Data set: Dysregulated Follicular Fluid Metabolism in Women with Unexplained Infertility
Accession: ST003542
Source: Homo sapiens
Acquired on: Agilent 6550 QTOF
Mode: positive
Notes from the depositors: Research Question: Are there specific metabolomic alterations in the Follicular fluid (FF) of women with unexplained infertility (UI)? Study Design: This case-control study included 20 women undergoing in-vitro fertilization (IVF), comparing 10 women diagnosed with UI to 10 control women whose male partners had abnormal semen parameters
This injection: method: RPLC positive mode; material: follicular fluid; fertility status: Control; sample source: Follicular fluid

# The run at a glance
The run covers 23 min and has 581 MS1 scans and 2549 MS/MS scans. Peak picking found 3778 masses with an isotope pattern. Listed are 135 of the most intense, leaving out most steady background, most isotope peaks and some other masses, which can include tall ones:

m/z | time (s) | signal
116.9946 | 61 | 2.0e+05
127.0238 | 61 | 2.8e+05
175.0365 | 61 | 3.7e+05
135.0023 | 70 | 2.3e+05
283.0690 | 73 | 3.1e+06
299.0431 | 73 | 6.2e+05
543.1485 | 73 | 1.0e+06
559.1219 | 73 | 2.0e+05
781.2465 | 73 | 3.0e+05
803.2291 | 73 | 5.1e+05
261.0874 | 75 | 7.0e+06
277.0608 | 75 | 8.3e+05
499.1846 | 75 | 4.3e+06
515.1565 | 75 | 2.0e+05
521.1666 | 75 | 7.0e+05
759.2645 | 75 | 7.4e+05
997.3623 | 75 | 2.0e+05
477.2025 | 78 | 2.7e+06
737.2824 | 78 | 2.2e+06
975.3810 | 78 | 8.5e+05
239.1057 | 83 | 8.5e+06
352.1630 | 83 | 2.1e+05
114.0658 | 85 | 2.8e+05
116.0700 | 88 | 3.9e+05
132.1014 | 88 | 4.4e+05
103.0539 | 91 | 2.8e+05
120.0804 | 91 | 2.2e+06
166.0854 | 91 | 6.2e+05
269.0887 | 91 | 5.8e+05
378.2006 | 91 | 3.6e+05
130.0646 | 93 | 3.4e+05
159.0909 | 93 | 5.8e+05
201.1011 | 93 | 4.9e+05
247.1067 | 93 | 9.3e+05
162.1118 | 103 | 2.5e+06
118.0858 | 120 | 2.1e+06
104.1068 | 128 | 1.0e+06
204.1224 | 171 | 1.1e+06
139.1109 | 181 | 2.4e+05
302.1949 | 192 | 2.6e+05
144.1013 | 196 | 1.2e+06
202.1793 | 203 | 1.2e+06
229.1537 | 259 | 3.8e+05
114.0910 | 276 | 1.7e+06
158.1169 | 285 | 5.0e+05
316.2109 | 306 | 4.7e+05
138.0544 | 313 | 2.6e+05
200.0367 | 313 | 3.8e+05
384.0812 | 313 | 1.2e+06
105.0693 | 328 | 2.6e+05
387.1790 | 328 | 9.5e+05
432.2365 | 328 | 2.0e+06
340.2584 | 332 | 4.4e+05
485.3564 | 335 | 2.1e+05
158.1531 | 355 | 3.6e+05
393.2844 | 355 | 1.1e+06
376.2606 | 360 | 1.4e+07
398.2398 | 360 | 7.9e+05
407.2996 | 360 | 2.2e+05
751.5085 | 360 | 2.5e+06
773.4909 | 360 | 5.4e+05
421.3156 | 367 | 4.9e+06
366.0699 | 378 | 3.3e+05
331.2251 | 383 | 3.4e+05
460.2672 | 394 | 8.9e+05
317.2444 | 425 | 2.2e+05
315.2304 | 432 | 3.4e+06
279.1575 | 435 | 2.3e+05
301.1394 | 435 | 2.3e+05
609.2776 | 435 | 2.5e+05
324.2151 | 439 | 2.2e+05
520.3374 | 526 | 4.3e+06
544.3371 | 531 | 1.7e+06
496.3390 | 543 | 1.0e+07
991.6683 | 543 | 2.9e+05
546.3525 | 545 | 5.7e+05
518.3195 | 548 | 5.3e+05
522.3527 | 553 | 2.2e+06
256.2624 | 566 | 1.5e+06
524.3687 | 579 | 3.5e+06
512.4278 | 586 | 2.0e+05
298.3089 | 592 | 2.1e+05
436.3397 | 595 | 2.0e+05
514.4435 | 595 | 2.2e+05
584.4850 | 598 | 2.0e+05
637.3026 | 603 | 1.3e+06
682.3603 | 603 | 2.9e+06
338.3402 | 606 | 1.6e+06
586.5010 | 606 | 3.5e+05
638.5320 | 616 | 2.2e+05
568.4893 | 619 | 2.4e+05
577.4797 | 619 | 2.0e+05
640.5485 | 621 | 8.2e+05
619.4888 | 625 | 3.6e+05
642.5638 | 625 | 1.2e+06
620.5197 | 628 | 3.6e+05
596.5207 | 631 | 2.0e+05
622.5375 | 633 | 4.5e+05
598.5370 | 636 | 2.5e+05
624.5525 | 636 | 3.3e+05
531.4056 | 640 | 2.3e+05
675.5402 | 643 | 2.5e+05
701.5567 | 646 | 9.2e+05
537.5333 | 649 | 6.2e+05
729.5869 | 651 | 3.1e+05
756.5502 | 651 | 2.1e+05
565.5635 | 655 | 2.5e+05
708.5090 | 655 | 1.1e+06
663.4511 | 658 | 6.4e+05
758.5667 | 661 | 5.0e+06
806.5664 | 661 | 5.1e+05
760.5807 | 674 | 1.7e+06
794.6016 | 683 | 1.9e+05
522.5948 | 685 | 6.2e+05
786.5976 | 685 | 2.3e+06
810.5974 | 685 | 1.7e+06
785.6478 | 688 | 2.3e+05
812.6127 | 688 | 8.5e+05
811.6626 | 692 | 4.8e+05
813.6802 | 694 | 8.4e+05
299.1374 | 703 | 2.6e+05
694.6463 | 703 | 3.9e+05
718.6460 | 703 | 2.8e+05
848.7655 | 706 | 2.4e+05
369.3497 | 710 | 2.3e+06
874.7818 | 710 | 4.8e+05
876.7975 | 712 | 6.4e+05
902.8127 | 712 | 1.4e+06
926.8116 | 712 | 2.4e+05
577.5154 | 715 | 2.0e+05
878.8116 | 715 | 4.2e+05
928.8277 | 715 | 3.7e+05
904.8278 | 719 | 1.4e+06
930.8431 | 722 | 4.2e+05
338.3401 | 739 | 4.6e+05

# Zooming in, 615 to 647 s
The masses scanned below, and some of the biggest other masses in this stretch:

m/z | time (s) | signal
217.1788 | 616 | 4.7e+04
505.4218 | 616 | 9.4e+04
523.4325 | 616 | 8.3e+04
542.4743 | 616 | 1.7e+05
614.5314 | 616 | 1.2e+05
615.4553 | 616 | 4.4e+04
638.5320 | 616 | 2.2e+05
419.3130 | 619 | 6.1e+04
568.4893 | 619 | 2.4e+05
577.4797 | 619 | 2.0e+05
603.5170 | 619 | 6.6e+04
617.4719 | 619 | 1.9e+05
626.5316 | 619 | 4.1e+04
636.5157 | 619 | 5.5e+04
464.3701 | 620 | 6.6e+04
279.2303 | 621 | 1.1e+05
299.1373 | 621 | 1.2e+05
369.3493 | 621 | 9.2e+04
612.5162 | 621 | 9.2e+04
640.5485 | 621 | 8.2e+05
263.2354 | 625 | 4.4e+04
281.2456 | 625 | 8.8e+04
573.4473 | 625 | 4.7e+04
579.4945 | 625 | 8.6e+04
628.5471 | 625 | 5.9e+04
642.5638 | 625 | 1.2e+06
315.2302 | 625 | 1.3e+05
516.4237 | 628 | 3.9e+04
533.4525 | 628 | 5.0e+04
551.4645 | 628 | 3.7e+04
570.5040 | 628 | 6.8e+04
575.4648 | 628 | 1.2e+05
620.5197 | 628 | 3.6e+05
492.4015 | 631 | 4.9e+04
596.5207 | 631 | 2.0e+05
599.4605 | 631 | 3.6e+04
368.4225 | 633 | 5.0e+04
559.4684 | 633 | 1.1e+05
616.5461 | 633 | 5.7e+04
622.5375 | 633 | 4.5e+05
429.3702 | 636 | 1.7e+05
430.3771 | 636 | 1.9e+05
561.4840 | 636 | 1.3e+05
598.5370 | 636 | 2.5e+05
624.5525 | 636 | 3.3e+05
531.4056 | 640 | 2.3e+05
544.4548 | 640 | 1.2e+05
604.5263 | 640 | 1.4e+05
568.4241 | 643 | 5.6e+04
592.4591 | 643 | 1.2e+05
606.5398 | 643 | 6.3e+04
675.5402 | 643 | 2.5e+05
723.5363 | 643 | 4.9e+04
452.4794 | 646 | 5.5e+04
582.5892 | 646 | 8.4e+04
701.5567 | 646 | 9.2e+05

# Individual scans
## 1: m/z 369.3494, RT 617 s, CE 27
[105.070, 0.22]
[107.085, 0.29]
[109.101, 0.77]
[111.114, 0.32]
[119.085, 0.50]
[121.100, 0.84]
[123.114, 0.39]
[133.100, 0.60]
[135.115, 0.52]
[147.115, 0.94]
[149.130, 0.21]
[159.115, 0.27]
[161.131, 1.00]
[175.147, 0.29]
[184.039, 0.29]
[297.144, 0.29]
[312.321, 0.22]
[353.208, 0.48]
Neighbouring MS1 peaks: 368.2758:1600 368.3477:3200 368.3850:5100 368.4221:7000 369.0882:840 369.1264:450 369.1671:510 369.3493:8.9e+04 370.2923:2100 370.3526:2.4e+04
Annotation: Ion formula probably C27H45+. Estimated probability 0.81.
Fragment ions:
- 105.070 = C8H9+
- 107.085 = C8H11+
- 109.101 = C8H13+
- 119.085 = C9H11+
- 121.100 = C9H13+
- 133.100 = C10H13+
- 135.115 = C10H15+
- 147.115 = C11H15+
- 159.115 = C12H15+
- 161.131 = C12H17+
- 175.147 = C13H19+ (C14H26 lost)

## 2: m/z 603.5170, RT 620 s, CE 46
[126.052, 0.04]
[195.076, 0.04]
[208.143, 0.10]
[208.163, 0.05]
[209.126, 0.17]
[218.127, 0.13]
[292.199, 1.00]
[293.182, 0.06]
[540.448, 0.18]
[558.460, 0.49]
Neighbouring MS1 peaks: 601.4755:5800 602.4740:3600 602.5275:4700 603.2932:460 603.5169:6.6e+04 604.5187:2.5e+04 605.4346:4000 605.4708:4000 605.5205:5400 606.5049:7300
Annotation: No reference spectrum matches. Ranked ion formulas (unconfirmed): C36H67N4O3+ 0.13.

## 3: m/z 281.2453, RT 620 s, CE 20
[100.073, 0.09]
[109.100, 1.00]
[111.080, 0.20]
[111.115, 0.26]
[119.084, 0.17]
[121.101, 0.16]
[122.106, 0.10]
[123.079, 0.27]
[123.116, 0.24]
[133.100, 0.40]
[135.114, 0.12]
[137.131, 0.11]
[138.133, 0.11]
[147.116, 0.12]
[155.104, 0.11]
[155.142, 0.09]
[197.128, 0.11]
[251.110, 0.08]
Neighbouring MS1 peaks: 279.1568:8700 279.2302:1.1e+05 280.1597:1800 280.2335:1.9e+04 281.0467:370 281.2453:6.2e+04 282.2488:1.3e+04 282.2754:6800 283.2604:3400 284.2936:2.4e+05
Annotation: Ion formula probably C18H33O2+. Estimated probability 0.83.
Fragment ions:
- 109.100 = C8H13+ (C10H20O2 lost)
- 111.080 = C7H11O+ (C11H22O lost)
- 111.115 = C8H15+ (C10H18O2 lost)
- 119.084 = C9H11+
- 121.101 = C9H13+ (C9H20O2 lost)
- 123.079 = C8H11O+ (C10H22O lost)
- 123.116 = C9H15+ (C9H18O2 lost)
- 133.100 = C10H13+
- 137.131 = C10H17+ (C8H16O2 lost)
- 147.116 = C11H15+
- 155.142 = C10H19O+ (C8H14O lost)

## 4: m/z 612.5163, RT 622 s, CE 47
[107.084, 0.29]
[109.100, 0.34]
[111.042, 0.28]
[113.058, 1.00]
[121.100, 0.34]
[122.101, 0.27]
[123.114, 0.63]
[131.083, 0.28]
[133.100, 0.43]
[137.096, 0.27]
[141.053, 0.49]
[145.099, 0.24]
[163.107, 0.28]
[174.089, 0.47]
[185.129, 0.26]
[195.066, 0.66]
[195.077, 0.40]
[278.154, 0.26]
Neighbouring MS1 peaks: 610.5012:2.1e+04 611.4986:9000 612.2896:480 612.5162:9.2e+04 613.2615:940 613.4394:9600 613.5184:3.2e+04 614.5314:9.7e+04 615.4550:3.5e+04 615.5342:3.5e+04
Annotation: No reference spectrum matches. Formula: undetermined. By mass alone: 163.107 C6H15N2O3+, 133.100 C10H13+, 121.100 C9H13+, 109.100 C8H13+.

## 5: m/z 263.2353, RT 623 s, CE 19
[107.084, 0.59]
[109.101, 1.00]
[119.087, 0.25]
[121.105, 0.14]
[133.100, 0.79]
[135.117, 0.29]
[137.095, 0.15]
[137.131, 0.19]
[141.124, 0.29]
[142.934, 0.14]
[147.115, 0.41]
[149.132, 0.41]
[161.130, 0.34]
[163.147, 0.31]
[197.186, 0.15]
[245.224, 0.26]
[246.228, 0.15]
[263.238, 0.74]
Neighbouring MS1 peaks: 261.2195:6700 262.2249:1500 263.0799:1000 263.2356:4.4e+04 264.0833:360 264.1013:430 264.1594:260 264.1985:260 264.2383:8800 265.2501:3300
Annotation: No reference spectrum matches. Formula: undetermined. Neutral losses: H2O to 245.224. By mass alone: 163.147 C12H19+, 147.115 C11H15+, 137.131 C10H17+, 137.095 C9H13O+, 133.100 C10H13+, 109.101 C8H13+.

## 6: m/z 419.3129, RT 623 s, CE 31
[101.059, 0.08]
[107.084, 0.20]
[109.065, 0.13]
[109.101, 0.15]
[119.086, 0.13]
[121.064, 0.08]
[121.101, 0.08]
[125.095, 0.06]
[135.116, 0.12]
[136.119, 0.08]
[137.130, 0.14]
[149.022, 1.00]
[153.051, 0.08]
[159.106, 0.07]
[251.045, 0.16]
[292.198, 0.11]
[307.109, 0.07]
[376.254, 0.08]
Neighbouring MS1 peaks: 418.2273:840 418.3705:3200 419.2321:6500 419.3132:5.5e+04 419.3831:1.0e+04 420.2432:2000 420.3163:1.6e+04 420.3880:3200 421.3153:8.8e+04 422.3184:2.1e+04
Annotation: Ion formula probably C26H43O4+. Estimated probability 0.83.
Fragment ions:
- 101.059 = C5H9O2+
- 107.084 = C8H11+
- 109.065 = C7H9O+
- 121.064 = C8H9O+
- 125.095 = C8H13O+
- 135.116 = C10H15+
- 149.022 = C8H5O3+

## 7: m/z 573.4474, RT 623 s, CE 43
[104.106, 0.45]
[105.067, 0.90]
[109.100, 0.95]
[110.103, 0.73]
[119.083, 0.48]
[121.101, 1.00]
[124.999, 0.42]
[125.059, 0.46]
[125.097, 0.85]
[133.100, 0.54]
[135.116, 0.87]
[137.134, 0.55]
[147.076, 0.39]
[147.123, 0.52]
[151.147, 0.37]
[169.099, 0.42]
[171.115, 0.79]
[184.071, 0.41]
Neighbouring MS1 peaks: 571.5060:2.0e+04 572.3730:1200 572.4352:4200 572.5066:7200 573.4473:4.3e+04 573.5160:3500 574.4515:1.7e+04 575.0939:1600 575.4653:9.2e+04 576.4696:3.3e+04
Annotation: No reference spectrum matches. Formula: undetermined. By mass alone: 171.115 C13H15+, 151.147 C11H19+, 147.123 C5H15N4O+, 147.076 C5H11N2O3+, 135.116 C10H15+, 133.100 C10H13+, 125.059 C7H9O2+, 109.100 C8H13+, 104.106 C5H14NO+. Possible markers: 104.106 (choline).

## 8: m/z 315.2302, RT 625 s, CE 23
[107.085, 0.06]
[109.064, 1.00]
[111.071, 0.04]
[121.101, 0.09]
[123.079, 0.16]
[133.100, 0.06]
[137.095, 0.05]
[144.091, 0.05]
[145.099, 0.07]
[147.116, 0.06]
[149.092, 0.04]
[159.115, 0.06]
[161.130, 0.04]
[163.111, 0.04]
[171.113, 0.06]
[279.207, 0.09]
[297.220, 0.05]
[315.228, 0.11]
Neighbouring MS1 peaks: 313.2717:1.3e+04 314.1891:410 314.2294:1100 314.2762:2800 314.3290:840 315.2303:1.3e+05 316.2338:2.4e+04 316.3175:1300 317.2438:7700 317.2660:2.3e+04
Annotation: Tentatively progesterone, CC(=O)C1CCC2C3CCC4=CC(=O)CCC4(C)C3CCC12C (C21H30O2, [M+H]+). Estimated probability 0.58. Likely class: Steroids and steroid derivatives.
Chance of each structure for C21H30O2 [M+H]+:
- progesterone, CC(=O)C1CCC2C3CCC4=CC(=O)CCC4(C)C3CCC12C 0.58
- C=C1CCC(O)CC1=CC=C1CCCC2(C)C(C(C)=O)CCC12 0.08
- CC(=O)C1CCC2C1CCC1(C)C2CCC2=CC(=O)CCC21C 0.07
- CC(C)C12CCC3C(CCC4=CC(=O)CCC43C)C1CCC2=O 0.04
- other 0.23
Fragment ions:
- 107.085 = C8H11+
- 109.064 = C7H9O+
- 121.101 = C9H13+ (C12H18O2 lost)
- 123.079 = C8H11O+ (C13H20O lost)
- 133.100 = C10H13+ (C11H18O2 lost)
- 137.095 = C9H13O+ (C12H18O lost)
- 147.116 = C11H15+ (C10H16O2 lost)
- 159.115 = C12H15+ (C9H16O2 lost)
- 161.130 = C12H17+ (C9H14O2 lost)
- 163.111 = C11H15O+ (C10H16O lost)
- 297.220 = C21H29O+ (H2O lost)
- 315.228 = C21H31O2+ precursor

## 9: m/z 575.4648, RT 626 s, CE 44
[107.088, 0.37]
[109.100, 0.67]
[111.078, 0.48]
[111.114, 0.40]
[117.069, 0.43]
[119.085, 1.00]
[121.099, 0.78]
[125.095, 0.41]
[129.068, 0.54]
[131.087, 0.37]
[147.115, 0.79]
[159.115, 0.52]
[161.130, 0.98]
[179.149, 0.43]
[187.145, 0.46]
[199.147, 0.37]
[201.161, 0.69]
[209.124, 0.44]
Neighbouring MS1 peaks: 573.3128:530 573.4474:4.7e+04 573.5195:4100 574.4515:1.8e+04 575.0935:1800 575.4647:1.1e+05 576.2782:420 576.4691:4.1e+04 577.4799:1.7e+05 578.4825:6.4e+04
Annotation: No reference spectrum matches. Formula: undetermined. By mass alone: 147.115 C11H15+, 125.095 C8H13O+, 117.069 C9H9+, 109.100 C8H13+.

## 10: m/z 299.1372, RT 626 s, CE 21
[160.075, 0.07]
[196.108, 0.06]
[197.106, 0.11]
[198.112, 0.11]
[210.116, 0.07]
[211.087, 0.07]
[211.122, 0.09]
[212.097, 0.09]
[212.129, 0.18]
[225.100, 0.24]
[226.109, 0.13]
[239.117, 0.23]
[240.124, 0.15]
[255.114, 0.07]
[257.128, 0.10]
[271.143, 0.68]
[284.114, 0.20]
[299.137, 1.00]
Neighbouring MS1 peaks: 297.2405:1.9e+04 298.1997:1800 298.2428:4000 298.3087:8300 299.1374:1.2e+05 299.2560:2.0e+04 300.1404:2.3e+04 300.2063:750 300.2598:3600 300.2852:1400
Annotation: Ion C17H19N2O3+, likely [M+H]+ of C17H18N2O3; structure open. A better scan would help confirm this. Estimated probability 0.75.
Fragment ions:
- 160.075 = C10H10NO+ (C7H9NO2 lost)
- 197.106 = C13H13N2+ (C4H6O3 lost)
- 211.122 = C14H15N2+ (C3H4O3 lost)
- 212.129 = C14H16N2+•
- 225.100 = C14H13N2O+ (C3H6O2 lost)
- 239.117 = C15H15N2O+ (C2H4O2 lost)
- 240.124 = C15H16N2O+•
- 284.114 = C16H16N2O3+•
- 299.137 = C17H19N2O3+ precursor

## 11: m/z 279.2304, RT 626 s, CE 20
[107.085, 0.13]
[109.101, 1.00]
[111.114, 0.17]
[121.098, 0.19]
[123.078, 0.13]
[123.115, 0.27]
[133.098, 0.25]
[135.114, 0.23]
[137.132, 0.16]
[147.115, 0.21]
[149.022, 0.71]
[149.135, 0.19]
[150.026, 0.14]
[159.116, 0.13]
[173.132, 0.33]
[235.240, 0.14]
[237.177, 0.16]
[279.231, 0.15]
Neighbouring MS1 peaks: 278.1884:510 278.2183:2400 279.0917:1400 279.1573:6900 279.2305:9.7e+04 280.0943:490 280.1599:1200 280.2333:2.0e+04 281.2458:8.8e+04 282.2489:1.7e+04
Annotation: Ion formula C18H31O2+; adduct and structure open. A better scan would help confirm this. Much of the strong signal is not assigned to this ion.

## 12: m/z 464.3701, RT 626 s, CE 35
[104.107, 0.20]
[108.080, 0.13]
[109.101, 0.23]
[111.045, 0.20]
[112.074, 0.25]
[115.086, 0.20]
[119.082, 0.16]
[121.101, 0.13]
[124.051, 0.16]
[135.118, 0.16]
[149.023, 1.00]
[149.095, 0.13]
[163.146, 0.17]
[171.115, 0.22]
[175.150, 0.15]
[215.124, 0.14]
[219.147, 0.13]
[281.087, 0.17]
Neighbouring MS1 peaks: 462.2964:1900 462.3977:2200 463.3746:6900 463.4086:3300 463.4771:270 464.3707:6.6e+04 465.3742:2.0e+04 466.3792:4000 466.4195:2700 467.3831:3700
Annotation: Ion formula probably C28H50NO4+. A better scan would help confirm this. Estimated probability 0.79.
Fragment ions:
- 108.080 = C7H10N+
- 109.101 = C8H13+
- 112.074 = C6H10NO+
- 121.101 = C9H13+
- 124.051 = C7H8O2+•
- 149.023 = C8H5O3+
- 149.095 = C10H13O+
- 163.146 = C12H19+
- 171.115 = C13H15+

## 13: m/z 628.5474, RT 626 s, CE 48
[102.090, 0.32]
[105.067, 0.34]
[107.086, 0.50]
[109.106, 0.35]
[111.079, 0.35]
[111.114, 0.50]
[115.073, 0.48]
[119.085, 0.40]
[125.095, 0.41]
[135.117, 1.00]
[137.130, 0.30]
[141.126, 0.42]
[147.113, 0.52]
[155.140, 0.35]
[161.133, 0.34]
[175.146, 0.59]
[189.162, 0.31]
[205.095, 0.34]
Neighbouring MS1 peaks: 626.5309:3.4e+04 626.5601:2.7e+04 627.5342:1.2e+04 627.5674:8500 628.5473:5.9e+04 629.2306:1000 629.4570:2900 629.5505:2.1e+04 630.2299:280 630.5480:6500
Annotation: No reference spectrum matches. Formula: undetermined. By mass alone: 141.126 C9H17O+, 125.095 C8H13O+, 111.079 C7H11O+, 102.090 C5H12NO+.

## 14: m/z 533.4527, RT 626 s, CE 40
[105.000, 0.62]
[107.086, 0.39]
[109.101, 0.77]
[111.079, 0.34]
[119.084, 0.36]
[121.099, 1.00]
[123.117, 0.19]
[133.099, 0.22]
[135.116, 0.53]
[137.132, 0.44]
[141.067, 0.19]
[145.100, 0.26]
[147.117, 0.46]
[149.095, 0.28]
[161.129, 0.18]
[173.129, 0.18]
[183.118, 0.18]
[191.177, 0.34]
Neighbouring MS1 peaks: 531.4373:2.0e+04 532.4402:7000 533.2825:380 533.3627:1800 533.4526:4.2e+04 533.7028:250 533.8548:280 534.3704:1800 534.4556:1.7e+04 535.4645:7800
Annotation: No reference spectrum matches. Formula: undetermined. By mass alone: 149.095 C10H13O+, 145.100 C11H13+, 135.116 C10H15+, 109.101 C8H13+.

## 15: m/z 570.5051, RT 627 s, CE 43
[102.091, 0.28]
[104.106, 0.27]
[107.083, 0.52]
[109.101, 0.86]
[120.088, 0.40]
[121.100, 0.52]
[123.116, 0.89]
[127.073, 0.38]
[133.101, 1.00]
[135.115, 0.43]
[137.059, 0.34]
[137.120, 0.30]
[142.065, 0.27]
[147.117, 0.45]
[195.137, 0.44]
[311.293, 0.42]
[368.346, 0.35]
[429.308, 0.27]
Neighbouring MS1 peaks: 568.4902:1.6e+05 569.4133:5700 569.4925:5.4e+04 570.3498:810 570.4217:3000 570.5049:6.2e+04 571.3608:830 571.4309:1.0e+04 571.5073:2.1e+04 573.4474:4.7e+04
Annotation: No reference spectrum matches. Formula: undetermined. By mass alone: 137.059 C8H9O2+, 123.116 C9H15+, 121.100 C9H13+, 109.101 C8H13+, 104.106 C5H14NO+, 102.091 C5H12NO+. Possible markers: 104.106 (choline).

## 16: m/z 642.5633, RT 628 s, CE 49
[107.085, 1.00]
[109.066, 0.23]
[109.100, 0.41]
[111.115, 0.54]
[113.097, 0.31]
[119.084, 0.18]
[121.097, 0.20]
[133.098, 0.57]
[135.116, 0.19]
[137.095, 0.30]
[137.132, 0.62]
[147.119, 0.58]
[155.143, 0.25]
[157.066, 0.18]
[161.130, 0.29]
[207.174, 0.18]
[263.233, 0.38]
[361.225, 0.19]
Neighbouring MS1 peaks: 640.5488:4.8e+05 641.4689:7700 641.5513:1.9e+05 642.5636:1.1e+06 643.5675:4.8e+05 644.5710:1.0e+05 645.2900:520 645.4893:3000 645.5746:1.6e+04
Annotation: Ion formula probably C38H76NO6+. A better scan would help confirm this.

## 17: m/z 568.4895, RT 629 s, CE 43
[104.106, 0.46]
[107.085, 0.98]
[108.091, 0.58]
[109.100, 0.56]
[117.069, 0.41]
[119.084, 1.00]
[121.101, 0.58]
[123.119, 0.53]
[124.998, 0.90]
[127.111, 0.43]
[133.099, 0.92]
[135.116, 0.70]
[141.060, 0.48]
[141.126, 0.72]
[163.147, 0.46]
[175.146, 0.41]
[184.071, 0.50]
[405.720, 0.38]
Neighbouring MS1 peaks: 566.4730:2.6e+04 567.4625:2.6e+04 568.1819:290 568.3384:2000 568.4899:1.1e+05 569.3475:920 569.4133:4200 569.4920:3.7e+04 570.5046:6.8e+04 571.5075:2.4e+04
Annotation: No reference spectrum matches. Formula: undetermined. By mass alone: 163.147 C12H19+, 127.111 C8H15O+, 117.069 C9H9+, 109.100 C8H13+, 107.085 C8H11+, 104.106 C5H14NO+. Possible markers: 104.106 (choline).

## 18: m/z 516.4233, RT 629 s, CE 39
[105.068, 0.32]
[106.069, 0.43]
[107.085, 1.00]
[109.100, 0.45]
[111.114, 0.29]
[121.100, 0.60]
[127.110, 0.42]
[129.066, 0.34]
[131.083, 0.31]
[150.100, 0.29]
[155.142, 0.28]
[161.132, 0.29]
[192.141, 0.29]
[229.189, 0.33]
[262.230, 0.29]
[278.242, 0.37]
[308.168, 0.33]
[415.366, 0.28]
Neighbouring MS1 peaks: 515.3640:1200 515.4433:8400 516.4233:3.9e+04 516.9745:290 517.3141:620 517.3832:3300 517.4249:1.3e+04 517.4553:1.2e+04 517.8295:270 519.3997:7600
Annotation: Ion formula probably C29H58NO6+. A better scan would help confirm this. Much of the strong signal is not assigned to this ion.

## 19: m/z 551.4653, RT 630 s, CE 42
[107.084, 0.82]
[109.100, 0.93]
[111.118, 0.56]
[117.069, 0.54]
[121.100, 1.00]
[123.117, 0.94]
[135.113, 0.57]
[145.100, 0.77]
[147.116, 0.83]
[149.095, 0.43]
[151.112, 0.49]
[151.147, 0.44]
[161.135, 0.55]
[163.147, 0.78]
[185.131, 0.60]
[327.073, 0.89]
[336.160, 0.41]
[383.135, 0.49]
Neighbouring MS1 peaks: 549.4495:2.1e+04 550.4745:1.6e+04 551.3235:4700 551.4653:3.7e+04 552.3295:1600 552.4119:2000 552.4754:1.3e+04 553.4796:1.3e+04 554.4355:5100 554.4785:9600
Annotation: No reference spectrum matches. Formula: undetermined. By mass alone: 163.147 C12H19+, 151.147 C11H19+, 149.095 C10H13O+, 147.116 C11H15+, 145.100 C11H13+, 121.100 C9H13+, 117.069 C9H9+, 109.100 C8H13+.

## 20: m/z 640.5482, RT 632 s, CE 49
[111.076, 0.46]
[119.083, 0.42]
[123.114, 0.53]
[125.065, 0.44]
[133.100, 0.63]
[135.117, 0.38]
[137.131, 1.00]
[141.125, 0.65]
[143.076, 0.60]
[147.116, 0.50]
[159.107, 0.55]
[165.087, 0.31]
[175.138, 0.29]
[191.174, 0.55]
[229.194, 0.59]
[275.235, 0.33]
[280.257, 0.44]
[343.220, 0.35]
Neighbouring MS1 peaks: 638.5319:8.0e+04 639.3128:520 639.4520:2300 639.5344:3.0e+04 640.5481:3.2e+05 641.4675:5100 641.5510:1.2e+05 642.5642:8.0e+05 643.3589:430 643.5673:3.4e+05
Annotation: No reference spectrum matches. Formula: undetermined. By mass alone: 147.116 C11H15+, 137.131 C10H17+, 133.100 C10H13+.

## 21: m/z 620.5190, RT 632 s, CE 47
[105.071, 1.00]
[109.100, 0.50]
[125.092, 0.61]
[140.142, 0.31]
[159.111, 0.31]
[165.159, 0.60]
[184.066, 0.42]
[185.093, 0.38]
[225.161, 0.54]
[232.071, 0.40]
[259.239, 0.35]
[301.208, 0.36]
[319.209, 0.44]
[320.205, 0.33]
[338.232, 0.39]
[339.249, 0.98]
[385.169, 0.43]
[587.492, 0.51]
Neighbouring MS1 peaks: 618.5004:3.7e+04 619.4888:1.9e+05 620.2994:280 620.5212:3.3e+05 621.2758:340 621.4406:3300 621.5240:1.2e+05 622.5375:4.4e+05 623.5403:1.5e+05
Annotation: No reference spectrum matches. Formula: undetermined. By mass alone: 109.100 C8H13+.

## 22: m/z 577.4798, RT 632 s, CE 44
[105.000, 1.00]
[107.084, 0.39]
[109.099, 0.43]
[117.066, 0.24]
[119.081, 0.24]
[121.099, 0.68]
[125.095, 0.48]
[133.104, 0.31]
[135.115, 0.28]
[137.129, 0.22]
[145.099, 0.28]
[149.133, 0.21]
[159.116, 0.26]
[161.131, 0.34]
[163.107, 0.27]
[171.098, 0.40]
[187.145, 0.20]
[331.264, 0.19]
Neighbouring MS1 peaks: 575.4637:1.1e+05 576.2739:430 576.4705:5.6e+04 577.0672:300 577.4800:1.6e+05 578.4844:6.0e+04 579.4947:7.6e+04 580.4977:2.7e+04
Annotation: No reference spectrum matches. Formula: undetermined. By mass alone: 161.131 C12H17+, 159.116 C12H15+, 135.115 C10H15+, 125.095 C8H13O+, 119.081 C4H11N2O2+.

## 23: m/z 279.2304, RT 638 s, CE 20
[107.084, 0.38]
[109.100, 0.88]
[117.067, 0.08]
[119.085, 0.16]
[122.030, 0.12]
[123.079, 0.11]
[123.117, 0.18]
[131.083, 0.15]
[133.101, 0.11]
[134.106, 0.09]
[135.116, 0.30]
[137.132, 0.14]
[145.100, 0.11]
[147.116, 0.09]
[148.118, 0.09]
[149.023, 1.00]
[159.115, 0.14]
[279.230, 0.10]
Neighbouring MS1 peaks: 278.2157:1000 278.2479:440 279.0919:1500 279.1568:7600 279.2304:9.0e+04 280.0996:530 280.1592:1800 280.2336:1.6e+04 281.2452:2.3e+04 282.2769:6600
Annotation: Ion formula C18H31O2+; adduct and structure open. A better scan would help confirm this. Estimated probability 0.98.
Fragment ions:
- 109.100 = C8H13+ (C10H18O2 lost)
- 119.085 = C9H11+ (C9H20O2 lost)
- 123.079 = C8H11O+ (C10H20O lost)
- 123.117 = C9H15+ (C9H16O2 lost)
- 133.101 = C10H13+ (C8H18O2 lost)
- 135.116 = C10H15+ (C8H16O2 lost)
- 137.132 = C10H17+ (C8H14O2 lost)
- 145.100 = C11H13+
- 147.116 = C11H15+ (C7H16O2 lost)
- 279.230 = C18H31O2+ precursor

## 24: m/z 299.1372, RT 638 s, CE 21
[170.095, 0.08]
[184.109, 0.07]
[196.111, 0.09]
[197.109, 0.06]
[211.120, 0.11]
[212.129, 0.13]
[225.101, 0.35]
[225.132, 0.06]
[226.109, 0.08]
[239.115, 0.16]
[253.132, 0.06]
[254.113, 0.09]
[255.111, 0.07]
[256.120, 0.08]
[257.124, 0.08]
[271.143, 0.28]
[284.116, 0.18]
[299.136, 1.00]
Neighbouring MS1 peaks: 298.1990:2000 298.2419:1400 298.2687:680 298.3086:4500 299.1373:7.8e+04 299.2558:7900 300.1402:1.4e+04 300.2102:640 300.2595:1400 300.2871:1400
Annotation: Ion C17H19N2O3+, likely [M+H]+ of C17H18N2O3; structure open.

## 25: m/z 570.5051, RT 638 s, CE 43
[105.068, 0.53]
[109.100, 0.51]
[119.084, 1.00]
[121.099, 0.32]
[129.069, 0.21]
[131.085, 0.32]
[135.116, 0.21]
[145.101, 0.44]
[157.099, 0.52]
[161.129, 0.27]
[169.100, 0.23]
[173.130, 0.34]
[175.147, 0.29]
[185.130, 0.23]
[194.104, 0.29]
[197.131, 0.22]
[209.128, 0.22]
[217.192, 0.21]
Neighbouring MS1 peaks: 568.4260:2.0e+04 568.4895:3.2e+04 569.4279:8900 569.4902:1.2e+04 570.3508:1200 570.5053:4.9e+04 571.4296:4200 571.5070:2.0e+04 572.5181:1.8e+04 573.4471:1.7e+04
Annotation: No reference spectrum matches. Formula: undetermined. By mass alone: 169.100 C13H13+, 135.116 C10H15+, 129.069 C10H9+, 109.100 C8H13+.

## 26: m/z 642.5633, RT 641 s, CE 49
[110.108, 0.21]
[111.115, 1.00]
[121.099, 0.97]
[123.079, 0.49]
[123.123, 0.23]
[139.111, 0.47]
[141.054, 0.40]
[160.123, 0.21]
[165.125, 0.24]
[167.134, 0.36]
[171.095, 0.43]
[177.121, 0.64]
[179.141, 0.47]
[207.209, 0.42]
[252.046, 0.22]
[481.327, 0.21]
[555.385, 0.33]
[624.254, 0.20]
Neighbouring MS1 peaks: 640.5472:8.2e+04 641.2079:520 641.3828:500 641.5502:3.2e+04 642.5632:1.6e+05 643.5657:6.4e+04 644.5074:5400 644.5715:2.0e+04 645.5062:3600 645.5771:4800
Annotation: Ion formula probably C38H76NO6+. A better scan would help confirm this.

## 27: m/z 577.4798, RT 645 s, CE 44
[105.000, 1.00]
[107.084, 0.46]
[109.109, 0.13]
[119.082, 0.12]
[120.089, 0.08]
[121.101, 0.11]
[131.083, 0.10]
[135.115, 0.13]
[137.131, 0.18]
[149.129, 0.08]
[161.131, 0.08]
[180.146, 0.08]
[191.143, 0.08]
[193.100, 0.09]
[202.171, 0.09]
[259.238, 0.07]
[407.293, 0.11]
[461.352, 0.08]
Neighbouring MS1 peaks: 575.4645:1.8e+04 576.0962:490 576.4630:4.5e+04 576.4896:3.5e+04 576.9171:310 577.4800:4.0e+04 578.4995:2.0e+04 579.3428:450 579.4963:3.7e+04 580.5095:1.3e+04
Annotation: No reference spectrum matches. Formula: undetermined. By mass alone: 161.131 C12H17+, 137.131 C10H17+.

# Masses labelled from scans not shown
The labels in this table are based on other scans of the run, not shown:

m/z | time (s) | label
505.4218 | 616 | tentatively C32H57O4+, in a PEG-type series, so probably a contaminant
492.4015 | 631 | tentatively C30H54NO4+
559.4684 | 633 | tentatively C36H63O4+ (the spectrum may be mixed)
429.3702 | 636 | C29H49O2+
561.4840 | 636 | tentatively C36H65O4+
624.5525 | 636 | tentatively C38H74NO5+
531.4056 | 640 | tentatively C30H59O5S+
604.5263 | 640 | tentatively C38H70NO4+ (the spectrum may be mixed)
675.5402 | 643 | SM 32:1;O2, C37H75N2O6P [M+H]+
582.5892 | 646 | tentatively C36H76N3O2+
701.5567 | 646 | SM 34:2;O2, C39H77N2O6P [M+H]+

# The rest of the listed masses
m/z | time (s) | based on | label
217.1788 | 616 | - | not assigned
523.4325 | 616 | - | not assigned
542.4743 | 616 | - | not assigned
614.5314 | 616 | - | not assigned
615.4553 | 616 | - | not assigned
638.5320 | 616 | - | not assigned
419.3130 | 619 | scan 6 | tentatively C26H43O4+
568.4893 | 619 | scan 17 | not assigned
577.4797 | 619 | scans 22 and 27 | not assigned
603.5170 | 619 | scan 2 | not assigned
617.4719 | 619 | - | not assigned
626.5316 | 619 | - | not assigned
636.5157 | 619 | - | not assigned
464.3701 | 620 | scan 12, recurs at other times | tentatively C28H50NO4+ (perhaps background, or a peak's tail)
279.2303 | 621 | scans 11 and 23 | probably C18H31O2+ (the spectrum may be mixed)
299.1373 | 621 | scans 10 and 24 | probably C17H18N2O3 [M+H]+
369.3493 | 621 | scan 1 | tentatively C27H45+
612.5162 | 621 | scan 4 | not assigned
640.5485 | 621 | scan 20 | not assigned
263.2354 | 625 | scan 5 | not assigned
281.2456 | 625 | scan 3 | tentatively C18H33O2+
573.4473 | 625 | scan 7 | not assigned
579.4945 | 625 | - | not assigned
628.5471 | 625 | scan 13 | not assigned
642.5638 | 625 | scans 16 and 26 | tentatively C38H76NO6+
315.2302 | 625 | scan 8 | tentatively progesterone, C21H30O2 [M+H]+
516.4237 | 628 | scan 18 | tentatively C29H58NO6+ (the spectrum may be mixed)
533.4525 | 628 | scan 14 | not assigned
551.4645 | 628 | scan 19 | not assigned
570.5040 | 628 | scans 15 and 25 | not assigned
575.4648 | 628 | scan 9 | not assigned
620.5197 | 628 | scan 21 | not assigned
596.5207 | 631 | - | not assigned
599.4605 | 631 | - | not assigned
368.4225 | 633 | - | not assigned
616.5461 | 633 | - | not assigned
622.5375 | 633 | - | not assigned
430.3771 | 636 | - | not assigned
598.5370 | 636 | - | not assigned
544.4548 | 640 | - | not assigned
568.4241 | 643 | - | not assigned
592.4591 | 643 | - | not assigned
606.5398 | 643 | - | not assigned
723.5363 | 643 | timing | probably [M+Na]+ of the molecule that gives 701.5567 (SM 34:2;O2)
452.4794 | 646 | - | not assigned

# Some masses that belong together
- At 646 s, 2 masses probably come from one molecule, SM 34:2;O2 (C39H77N2O6P): 701.5567 [M+H]+ and 723.5363 [M+Na]+.